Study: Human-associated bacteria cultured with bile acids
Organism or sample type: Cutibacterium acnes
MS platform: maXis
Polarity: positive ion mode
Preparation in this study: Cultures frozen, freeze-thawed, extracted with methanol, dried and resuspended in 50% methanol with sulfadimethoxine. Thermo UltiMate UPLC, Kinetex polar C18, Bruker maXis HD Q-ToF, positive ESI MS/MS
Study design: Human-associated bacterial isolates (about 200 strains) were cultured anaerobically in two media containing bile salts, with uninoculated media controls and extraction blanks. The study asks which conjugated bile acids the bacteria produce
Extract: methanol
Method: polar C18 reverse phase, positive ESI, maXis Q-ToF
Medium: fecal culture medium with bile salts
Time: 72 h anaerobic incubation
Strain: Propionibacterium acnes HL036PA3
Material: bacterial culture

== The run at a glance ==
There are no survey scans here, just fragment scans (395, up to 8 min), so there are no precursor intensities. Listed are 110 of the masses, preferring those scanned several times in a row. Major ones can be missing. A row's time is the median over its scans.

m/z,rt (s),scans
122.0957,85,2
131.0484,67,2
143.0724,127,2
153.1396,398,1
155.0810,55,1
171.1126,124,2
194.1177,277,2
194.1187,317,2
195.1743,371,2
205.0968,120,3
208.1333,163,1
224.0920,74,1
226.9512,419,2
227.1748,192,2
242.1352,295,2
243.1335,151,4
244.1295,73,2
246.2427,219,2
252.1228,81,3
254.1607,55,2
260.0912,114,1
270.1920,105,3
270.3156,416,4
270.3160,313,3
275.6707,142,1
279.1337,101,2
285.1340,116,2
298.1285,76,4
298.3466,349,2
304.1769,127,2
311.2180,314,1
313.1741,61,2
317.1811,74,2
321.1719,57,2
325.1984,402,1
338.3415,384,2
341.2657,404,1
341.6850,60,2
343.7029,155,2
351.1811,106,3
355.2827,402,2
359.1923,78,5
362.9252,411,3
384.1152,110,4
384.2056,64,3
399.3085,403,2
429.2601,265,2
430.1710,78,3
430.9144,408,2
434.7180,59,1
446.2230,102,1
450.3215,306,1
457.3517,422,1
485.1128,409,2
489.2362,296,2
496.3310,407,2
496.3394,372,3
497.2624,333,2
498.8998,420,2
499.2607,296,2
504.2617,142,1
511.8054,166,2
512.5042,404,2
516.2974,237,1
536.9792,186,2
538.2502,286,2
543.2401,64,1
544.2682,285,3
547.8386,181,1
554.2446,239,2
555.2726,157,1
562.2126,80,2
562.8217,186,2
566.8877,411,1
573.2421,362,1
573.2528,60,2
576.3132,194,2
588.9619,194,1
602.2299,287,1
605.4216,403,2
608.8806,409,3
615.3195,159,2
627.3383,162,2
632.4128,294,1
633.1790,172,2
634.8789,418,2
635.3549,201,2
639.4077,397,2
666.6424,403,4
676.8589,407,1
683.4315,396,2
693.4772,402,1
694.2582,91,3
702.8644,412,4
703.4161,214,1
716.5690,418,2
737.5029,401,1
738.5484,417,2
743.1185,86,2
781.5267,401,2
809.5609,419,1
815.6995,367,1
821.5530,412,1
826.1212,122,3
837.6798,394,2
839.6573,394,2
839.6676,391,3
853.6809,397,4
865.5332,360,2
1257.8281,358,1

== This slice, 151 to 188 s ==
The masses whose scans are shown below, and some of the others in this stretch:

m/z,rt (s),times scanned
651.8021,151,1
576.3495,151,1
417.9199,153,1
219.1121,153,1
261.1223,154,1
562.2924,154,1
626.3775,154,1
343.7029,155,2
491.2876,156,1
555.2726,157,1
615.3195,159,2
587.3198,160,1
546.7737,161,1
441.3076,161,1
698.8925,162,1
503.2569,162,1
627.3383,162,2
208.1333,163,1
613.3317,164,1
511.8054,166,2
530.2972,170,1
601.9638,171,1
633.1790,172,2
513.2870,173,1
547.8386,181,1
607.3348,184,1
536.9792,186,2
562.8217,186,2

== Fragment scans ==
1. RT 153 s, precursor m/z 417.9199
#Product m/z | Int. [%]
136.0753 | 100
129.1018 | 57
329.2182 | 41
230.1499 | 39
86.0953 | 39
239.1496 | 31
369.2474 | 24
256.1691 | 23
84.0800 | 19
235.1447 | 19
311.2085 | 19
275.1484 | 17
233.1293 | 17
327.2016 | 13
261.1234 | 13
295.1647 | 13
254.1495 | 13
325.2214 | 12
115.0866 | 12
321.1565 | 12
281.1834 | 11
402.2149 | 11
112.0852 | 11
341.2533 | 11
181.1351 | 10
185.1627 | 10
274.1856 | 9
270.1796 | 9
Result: Fragments with one fitting formula: 115.0866 C5H11N2O+, 84.0800 C5H10N+. Often a marker: 84.0800 (lysine or pipecolate immonium); isomers are possible.

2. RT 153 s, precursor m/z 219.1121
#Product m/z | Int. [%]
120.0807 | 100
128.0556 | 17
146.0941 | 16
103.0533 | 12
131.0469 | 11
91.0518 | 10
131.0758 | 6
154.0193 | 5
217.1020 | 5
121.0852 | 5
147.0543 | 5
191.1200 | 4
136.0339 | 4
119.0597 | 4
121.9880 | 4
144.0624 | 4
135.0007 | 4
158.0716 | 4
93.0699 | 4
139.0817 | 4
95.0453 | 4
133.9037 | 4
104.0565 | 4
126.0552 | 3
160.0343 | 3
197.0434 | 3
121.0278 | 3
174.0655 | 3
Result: Likely formula C12H14N2O2 ([M+H]+, ion C12H15N2O2+). This scan alone may not settle the call. (p = 0.92).
Candidates for C12H14N2O2 [M+H]+, with the chance of each:
Cyclo(L-Phe-Ala), CC1NC(=O)C(Cc2ccccc2)NC1=O, p=47%
not listed, p=53%
Assigned peaks:
m/z 147.0543 C8H7N2O+ loss of C4H8O
m/z 120.0807 C8H10N+ loss of C4H5NO2
m/z 119.0597 C7H7N2+
m/z 103.0533 C8H7+
m/z 93.0699 C7H9+

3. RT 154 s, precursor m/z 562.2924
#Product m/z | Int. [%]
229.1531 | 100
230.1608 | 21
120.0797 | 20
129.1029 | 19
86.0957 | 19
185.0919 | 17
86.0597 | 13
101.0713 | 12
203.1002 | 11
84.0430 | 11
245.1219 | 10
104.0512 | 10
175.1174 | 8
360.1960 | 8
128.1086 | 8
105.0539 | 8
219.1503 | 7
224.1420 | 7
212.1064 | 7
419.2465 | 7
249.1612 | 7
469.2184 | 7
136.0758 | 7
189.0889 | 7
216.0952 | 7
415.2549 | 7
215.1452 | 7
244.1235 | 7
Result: Likely formula C24H43N5O8S ([M+H]+, ion C24H44N5O8S+). This scan alone may not settle the call. (p = 0.90).
Assigned peaks:
m/z 360.1960 C16H30N3O4S+
m/z 245.1219 C12H21O3S+
m/z 244.1235 C9H18N5OS+
m/z 230.1608 C9H20N5O2+
m/z 219.1503 C13H19N2O+
m/z 185.0919 C8H13N2O3+
m/z 136.0758 C8H10NO+
m/z 129.1029 C6H13N2O+
m/z 105.0539 C4H9O3+
m/z 101.0713 C4H9N2O+
m/z 86.0957 C5H12N+
m/z 86.0597 C4H8NO+

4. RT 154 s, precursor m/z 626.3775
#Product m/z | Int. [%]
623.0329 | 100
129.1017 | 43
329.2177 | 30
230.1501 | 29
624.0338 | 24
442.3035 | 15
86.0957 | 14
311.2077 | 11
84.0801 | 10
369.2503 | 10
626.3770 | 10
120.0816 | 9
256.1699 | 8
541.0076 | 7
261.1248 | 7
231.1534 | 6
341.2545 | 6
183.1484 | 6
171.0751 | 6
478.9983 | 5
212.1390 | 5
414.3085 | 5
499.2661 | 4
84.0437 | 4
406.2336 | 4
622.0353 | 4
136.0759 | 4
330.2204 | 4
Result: Fragments with one fitting formula: 120.0816 C8H10N+, 86.0957 C5H12N+, 84.0801 C5H10N+.

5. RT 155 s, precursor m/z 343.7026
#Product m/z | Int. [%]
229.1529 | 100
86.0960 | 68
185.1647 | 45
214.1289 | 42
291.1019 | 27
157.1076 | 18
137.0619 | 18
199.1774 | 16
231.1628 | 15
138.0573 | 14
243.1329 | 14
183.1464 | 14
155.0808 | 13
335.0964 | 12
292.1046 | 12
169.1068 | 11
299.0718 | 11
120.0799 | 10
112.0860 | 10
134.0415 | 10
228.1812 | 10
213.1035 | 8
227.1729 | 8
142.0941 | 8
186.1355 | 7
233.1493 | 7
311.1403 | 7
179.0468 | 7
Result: Fragments with one fitting formula: 120.0799 C8H10N+, 112.0860 C5H10N3+, 86.0960 C5H12N+. Often a marker: 86.0960 (leucine or isoleucine immonium); isomers are possible.

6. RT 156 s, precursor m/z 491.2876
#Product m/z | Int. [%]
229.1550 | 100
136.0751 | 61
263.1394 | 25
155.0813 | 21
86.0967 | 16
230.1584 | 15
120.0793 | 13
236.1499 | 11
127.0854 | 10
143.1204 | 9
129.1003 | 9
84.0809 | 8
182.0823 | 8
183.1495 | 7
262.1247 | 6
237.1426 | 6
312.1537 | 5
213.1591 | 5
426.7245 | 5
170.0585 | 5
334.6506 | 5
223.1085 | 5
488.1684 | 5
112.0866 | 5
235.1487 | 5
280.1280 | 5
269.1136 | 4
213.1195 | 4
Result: Tentative composition C25H39N4O6+. (p = 0.65).
Candidates for C25H38N4O6 [M+H]+, with the chance of each:
tyrosyl-l-valyl-l-prolyl-l-leucine, CC(C)CC(NC(=O)C1CCCN1C(=O)C(NC(=O)C(N)Cc1ccc(O)cc1)C(C)C)C(=O)O, p=34%
not listed, p=66%
Assigned peaks:
m/z 312.1537 C14H22N3O5+
m/z 280.1280 C13H18N3O4+
m/z 269.1136 C12H17N2O5+
m/z 263.1394 C14H19N2O3+
m/z 236.1499 C10H22NO5+
m/z 235.1487 C18H19+
m/z 229.1550 C11H21N2O3+
m/z 223.1085 C11H15N2O3+
m/z 213.1591 C11H21N2O2+
m/z 213.1195 C5H17N4O5+
m/z 183.1495 C10H19N2O+
m/z 155.0813 C7H11N2O2+
m/z 136.0751 C8H10NO+
m/z 112.0866 C5H10N3+
m/z 86.0967 C5H12N+
m/z 84.0809 C5H10N+

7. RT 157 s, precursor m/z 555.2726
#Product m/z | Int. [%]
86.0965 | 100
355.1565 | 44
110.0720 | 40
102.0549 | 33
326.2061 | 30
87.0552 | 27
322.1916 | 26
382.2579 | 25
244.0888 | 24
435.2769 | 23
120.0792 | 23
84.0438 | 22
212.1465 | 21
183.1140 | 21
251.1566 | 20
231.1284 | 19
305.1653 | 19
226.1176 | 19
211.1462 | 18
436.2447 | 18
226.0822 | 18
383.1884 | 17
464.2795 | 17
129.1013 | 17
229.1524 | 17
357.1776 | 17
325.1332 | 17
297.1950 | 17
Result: Fragments with one fitting formula: 102.0549 C4H8NO2+, 87.0552 C3H7N2O+, 86.0965 C5H12N+, 84.0438 C4H6NO+. Often a marker: 86.0965 (leucine or isoleucine immonium), 84.0438 (glutamate or glutamine fragment); isomers are possible.

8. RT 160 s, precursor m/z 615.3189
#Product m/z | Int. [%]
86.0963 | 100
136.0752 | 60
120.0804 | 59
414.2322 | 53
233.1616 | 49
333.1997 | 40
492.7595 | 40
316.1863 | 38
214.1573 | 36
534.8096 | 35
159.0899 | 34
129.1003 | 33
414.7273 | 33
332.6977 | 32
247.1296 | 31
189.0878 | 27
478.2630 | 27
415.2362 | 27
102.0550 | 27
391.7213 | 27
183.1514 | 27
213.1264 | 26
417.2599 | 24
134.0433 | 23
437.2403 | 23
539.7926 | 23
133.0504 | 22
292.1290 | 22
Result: Fragments with one fitting formula: 120.0804 C8H10N+, 102.0550 C4H8NO2+, 86.0963 C5H12N+. Often a marker: 120.0804 (phenylalanine immonium), 86.0963 (leucine or isoleucine immonium); isomers are possible.

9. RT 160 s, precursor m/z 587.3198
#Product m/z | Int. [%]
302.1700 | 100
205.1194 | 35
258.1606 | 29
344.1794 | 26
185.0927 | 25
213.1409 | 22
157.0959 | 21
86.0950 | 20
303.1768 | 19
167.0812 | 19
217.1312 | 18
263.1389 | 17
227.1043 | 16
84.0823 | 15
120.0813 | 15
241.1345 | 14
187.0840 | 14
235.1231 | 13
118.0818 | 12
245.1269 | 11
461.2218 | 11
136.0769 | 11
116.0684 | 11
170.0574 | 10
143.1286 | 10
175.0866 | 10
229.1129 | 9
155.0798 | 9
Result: Likely formula C29H42N6O7 ([M+H]+, ion C29H43N6O7+). This scan alone may not settle the call. (p = 0.86).
Assigned peaks:
m/z 344.1794 C13H24N6O5+•
m/z 303.1768 C11H23N6O4+
m/z 302.1700 C13H24N3O5+
m/z 263.1389 C14H19N2O3+
m/z 258.1606 C15H20N3O+
m/z 241.1345 C15H17N2O+
m/z 235.1231 C16H15N2+
m/z 229.1129 C5H17N4O6+
m/z 227.1043 C11H11N6+
m/z 185.0927 C8H13N2O3+
m/z 175.0866 C10H11N2O+
m/z 170.0574 C8H10O4+•
m/z 167.0812 C8H11N2O2+
m/z 143.1286 C6H15N4+
m/z 120.0813 C8H10N+

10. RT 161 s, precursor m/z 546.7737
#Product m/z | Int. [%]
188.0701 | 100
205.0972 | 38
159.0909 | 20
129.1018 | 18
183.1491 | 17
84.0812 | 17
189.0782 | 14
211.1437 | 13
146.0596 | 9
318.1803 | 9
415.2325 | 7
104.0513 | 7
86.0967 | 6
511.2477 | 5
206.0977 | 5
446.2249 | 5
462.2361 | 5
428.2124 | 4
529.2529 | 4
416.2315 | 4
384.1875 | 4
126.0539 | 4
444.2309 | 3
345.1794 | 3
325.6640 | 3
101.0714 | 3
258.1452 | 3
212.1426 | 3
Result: Fragments with one fitting formula: 159.0909 C10H11N2+, 86.0967 C5H12N+, 84.0812 C5H10N+. Often a marker: 159.0909 (tryptophan immonium), 84.0812 (lysine or pipecolate immonium); isomers are possible.

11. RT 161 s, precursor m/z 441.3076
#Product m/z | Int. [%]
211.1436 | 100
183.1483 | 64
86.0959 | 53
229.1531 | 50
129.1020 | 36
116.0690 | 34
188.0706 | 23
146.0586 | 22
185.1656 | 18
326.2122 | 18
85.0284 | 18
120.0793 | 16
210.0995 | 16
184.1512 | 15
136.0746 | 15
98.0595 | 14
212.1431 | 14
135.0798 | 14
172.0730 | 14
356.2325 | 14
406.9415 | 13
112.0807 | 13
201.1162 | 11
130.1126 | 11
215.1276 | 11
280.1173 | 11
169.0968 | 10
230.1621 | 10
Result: Likely formula C22H40N4O5 ([M+H]+, ion C22H41N4O5+). This scan alone may not settle the call. (p = 0.82).
Assigned peaks:
m/z 356.2325 C21H30N3O2+
m/z 326.2122 C21H28NO2+
m/z 215.1276 C11H19O4+
m/z 212.1431 C15H18N+
m/z 211.1436 C11H19N2O2+
m/z 210.0995 C10H14N2O3+•
m/z 188.0706 C11H10NO2+
m/z 185.1656 C10H21N2O+
m/z 183.1483 C10H19N2O+
m/z 169.0968 C8H13N2O2+
m/z 146.0586 C7H6N4+•
m/z 136.0746 C6H8N4+•
m/z 135.0798 C9H11O+
m/z 129.1020 C6H13N2O+
m/z 98.0595 C5H8NO+
m/z 86.0959 C5H12N+
m/z 85.0284 C4H5O2+

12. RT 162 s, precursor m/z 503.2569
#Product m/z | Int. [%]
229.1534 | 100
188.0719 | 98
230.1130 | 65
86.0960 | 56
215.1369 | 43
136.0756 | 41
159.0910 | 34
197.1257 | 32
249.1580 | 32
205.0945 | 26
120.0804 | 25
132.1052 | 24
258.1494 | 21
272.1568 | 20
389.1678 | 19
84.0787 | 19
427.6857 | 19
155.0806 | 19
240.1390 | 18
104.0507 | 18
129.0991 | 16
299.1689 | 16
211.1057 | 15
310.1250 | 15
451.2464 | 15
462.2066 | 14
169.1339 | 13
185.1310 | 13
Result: Fragments with one fitting formula: 169.1339 C9H17N2O+, 159.0910 C10H11N2+, 120.0804 C8H10N+, 86.0960 C5H12N+. Often a marker: 159.0910 (tryptophan immonium), 120.0804 (phenylalanine immonium), 86.0960 (leucine or isoleucine immonium); isomers are possible.

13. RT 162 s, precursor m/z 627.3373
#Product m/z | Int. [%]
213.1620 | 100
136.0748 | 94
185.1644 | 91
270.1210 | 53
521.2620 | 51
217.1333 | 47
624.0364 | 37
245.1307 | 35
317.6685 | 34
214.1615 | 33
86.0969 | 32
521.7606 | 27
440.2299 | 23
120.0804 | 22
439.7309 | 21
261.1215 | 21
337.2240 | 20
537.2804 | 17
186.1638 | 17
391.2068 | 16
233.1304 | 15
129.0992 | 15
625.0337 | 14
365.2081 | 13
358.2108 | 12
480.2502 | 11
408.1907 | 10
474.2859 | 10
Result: Fragments with one fitting formula: 120.0804 C8H10N+, 86.0969 C5H12N+. Often a marker: 120.0804 (phenylalanine immonium), 86.0969 (leucine or isoleucine immonium); isomers are possible.

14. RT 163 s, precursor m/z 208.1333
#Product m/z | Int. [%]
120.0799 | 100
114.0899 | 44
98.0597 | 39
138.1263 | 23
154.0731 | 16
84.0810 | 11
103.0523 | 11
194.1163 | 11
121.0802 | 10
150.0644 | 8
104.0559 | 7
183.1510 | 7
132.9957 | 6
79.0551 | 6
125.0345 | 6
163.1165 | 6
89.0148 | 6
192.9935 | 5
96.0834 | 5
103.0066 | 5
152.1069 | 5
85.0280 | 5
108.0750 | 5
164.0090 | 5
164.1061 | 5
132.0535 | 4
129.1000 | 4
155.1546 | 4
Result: Ion formula C12H18NO2+; adduct and structure open. This scan alone may not settle the call. (p = 0.98).
Assigned peaks:
m/z 164.1061 C10H14NO+ loss of C2H4O
m/z 152.1069 C9H14NO+ loss of C3H4O
m/z 120.0799 C8H10N+ loss of C4H8O2
m/z 98.0597 C5H8NO+
m/z 85.0280 C4H5O2+
m/z 84.0810 C5H10N+
m/z 79.0551 C6H7+

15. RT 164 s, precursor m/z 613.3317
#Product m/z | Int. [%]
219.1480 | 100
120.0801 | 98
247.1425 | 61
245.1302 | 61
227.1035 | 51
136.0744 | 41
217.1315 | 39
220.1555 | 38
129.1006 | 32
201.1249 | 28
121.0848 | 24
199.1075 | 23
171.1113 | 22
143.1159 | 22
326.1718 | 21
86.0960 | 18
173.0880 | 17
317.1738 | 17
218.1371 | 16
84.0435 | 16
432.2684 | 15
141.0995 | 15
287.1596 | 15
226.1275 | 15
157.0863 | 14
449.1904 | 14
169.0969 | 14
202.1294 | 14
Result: Fragments with one fitting formula: 157.0863 C8H13O3+, 120.0801 C8H10N+, 86.0960 C5H12N+, 84.0435 C4H6NO+. Often a marker: 120.0801 (phenylalanine immonium), 86.0960 (leucine or isoleucine immonium), 84.0435 (glutamate or glutamine fragment); isomers are possible.

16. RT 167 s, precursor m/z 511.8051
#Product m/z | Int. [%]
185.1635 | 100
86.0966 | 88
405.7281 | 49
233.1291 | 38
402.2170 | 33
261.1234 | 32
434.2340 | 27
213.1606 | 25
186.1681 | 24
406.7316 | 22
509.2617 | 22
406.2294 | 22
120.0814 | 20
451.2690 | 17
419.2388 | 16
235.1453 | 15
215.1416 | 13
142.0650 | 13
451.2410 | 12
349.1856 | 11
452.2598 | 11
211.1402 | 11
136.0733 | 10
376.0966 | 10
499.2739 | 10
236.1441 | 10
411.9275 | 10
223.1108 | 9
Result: Fragments with one fitting formula: 142.0650 C10H8N+, 120.0814 C8H10N+, 86.0966 C5H12N+. Often a marker: 120.0814 (phenylalanine immonium), 86.0966 (leucine or isoleucine immonium); isomers are possible.

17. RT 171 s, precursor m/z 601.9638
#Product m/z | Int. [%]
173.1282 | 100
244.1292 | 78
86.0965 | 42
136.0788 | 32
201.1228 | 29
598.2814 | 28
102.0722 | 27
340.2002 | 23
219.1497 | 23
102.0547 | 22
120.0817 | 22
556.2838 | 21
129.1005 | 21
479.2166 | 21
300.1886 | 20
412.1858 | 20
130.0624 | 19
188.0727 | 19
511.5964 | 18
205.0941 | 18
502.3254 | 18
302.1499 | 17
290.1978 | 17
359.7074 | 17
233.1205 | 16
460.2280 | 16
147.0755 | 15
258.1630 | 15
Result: Fragments with one fitting formula: 147.0755 C5H11N2O3+, 120.0817 C8H10N+, 102.0547 C4H8NO2+, 86.0965 C5H12N+. Often a marker: 120.0817 (phenylalanine immonium), 86.0965 (leucine or isoleucine immonium); isomers are possible.

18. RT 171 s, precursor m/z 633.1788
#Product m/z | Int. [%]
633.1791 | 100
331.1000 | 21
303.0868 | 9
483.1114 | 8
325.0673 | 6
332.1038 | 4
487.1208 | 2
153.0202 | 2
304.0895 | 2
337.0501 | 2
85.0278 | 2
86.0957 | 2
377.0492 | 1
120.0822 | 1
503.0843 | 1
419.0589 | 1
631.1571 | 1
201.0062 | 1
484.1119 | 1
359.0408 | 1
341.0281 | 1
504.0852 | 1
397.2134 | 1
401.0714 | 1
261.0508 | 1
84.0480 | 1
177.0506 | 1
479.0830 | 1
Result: [M+Na]+ of C28H34O15; probably Hesperidin, COc1ccc(C2CC(=O)c3c(O)cc(OC4OC(COC5OC(C)C(O)C(O)C5O)C(O)C(O)C4O)cc3O2)cc1O or a near isomer. (p = 0.88).
Candidates for C28H34O15 [M+Na]+, with the chance of each:
Hesperidin, COc1ccc(C2CC(=O)c3c(O)cc(OC4OC(COC5OC(C)C(O)C(O)C5O)C(O)C(O)C4O)cc3O2)cc1O, p=30%
Neohesperidin, COc1ccc(C2CC(=O)c3c(O)cc(OC4OC(CO)C(O)C(O)C4OC4OC(C)C(O)C(O)C4O)cc3O2)cc1O, p=10%
COc1cc(C2CC(=O)c3c(O)cc(OC4OC(CO)C(O)C(O)C4OC4OC(C)C(O)C(O)C4O)cc3O2)ccc1O, p=4%
not listed, p=56%
Assigned peaks:
m/z 633.1791 C28H34NaO15+ (precursor)
m/z 487.1208 C22H24NaO11+
m/z 479.0830 C21H19O13+
m/z 359.0408 C17H11O9+
m/z 331.1000 C12H20NaO9+
m/z 325.0673 C16H14NaO6+
m/z 303.0868 C16H15O6+
m/z 261.0508 C15H10NaO3+
m/z 85.0278 C4H5O2+

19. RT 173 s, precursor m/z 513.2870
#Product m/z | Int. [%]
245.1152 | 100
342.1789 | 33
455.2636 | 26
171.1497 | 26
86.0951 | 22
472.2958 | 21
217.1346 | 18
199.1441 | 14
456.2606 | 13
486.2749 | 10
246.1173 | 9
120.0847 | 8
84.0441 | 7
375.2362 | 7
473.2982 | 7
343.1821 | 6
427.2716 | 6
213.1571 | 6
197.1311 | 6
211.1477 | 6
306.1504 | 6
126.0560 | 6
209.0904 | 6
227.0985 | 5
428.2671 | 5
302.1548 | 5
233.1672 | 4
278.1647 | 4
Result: Fragments with one fitting formula: 171.1497 C9H19N2O+, 84.0441 C4H6NO+.

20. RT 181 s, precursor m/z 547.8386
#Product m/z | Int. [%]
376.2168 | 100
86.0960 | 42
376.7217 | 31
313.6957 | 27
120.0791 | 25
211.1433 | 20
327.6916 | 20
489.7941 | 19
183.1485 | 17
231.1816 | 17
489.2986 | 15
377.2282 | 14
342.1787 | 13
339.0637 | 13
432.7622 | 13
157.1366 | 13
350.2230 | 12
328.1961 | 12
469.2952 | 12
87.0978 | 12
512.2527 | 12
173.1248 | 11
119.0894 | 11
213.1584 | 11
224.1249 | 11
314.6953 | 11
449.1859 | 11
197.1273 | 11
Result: Fragments with one fitting formula: 86.0960 C5H12N+. Often a marker: 86.0960 (leucine or isoleucine immonium); isomers are possible.

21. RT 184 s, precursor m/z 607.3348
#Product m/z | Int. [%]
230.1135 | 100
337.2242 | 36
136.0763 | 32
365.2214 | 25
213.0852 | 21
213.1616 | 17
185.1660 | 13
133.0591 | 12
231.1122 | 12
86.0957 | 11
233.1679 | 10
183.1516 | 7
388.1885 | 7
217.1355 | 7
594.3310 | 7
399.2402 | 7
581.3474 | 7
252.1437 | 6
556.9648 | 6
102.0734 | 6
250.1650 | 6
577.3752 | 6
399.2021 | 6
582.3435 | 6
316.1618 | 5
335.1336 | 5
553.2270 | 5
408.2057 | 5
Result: Fragments with one fitting formula: 136.0763 C8H10NO+, 86.0957 C5H12N+. Often a marker: 136.0763 (tyrosine immonium); isomers are possible.

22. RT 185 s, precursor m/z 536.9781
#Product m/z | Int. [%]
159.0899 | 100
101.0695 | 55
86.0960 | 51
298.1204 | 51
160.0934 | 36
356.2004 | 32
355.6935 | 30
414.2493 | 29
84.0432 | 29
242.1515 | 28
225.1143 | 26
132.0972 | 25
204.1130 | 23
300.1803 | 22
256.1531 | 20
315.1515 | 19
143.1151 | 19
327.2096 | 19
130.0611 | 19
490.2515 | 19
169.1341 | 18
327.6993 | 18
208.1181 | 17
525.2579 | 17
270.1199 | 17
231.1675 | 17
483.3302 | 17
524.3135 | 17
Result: Fragments with one fitting formula: 169.1341 C9H17N2O+, 86.0960 C5H12N+. Often a marker: 86.0960 (leucine or isoleucine immonium); isomers are possible.

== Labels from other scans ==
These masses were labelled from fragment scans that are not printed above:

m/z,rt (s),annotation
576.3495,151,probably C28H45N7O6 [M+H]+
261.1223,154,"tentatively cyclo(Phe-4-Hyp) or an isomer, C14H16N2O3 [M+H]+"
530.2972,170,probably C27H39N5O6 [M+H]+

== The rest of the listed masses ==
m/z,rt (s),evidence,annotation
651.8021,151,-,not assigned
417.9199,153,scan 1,not assigned
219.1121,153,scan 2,probably C12H14N2O2 [M+H]+
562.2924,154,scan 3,probably C24H43N5O8S [M+H]+
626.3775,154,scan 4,not assigned
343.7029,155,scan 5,not assigned
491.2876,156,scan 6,tentatively C25H39N4O6+
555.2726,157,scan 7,not assigned
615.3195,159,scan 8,not assigned
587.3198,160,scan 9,probably C29H42N6O7 [M+H]+
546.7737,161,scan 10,not assigned
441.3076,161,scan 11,probably C22H40N4O5 [M+H]+
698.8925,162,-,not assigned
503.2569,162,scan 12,not assigned
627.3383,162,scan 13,not assigned
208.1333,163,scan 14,probably C12H18NO2+
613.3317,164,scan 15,not assigned
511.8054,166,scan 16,not assigned
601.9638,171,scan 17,not assigned
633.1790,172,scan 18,"likely Hesperidin or an isomer, C28H34O15 [M+Na]+"
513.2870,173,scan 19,not assigned
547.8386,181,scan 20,not assigned
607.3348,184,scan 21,not assigned
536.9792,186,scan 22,not assigned
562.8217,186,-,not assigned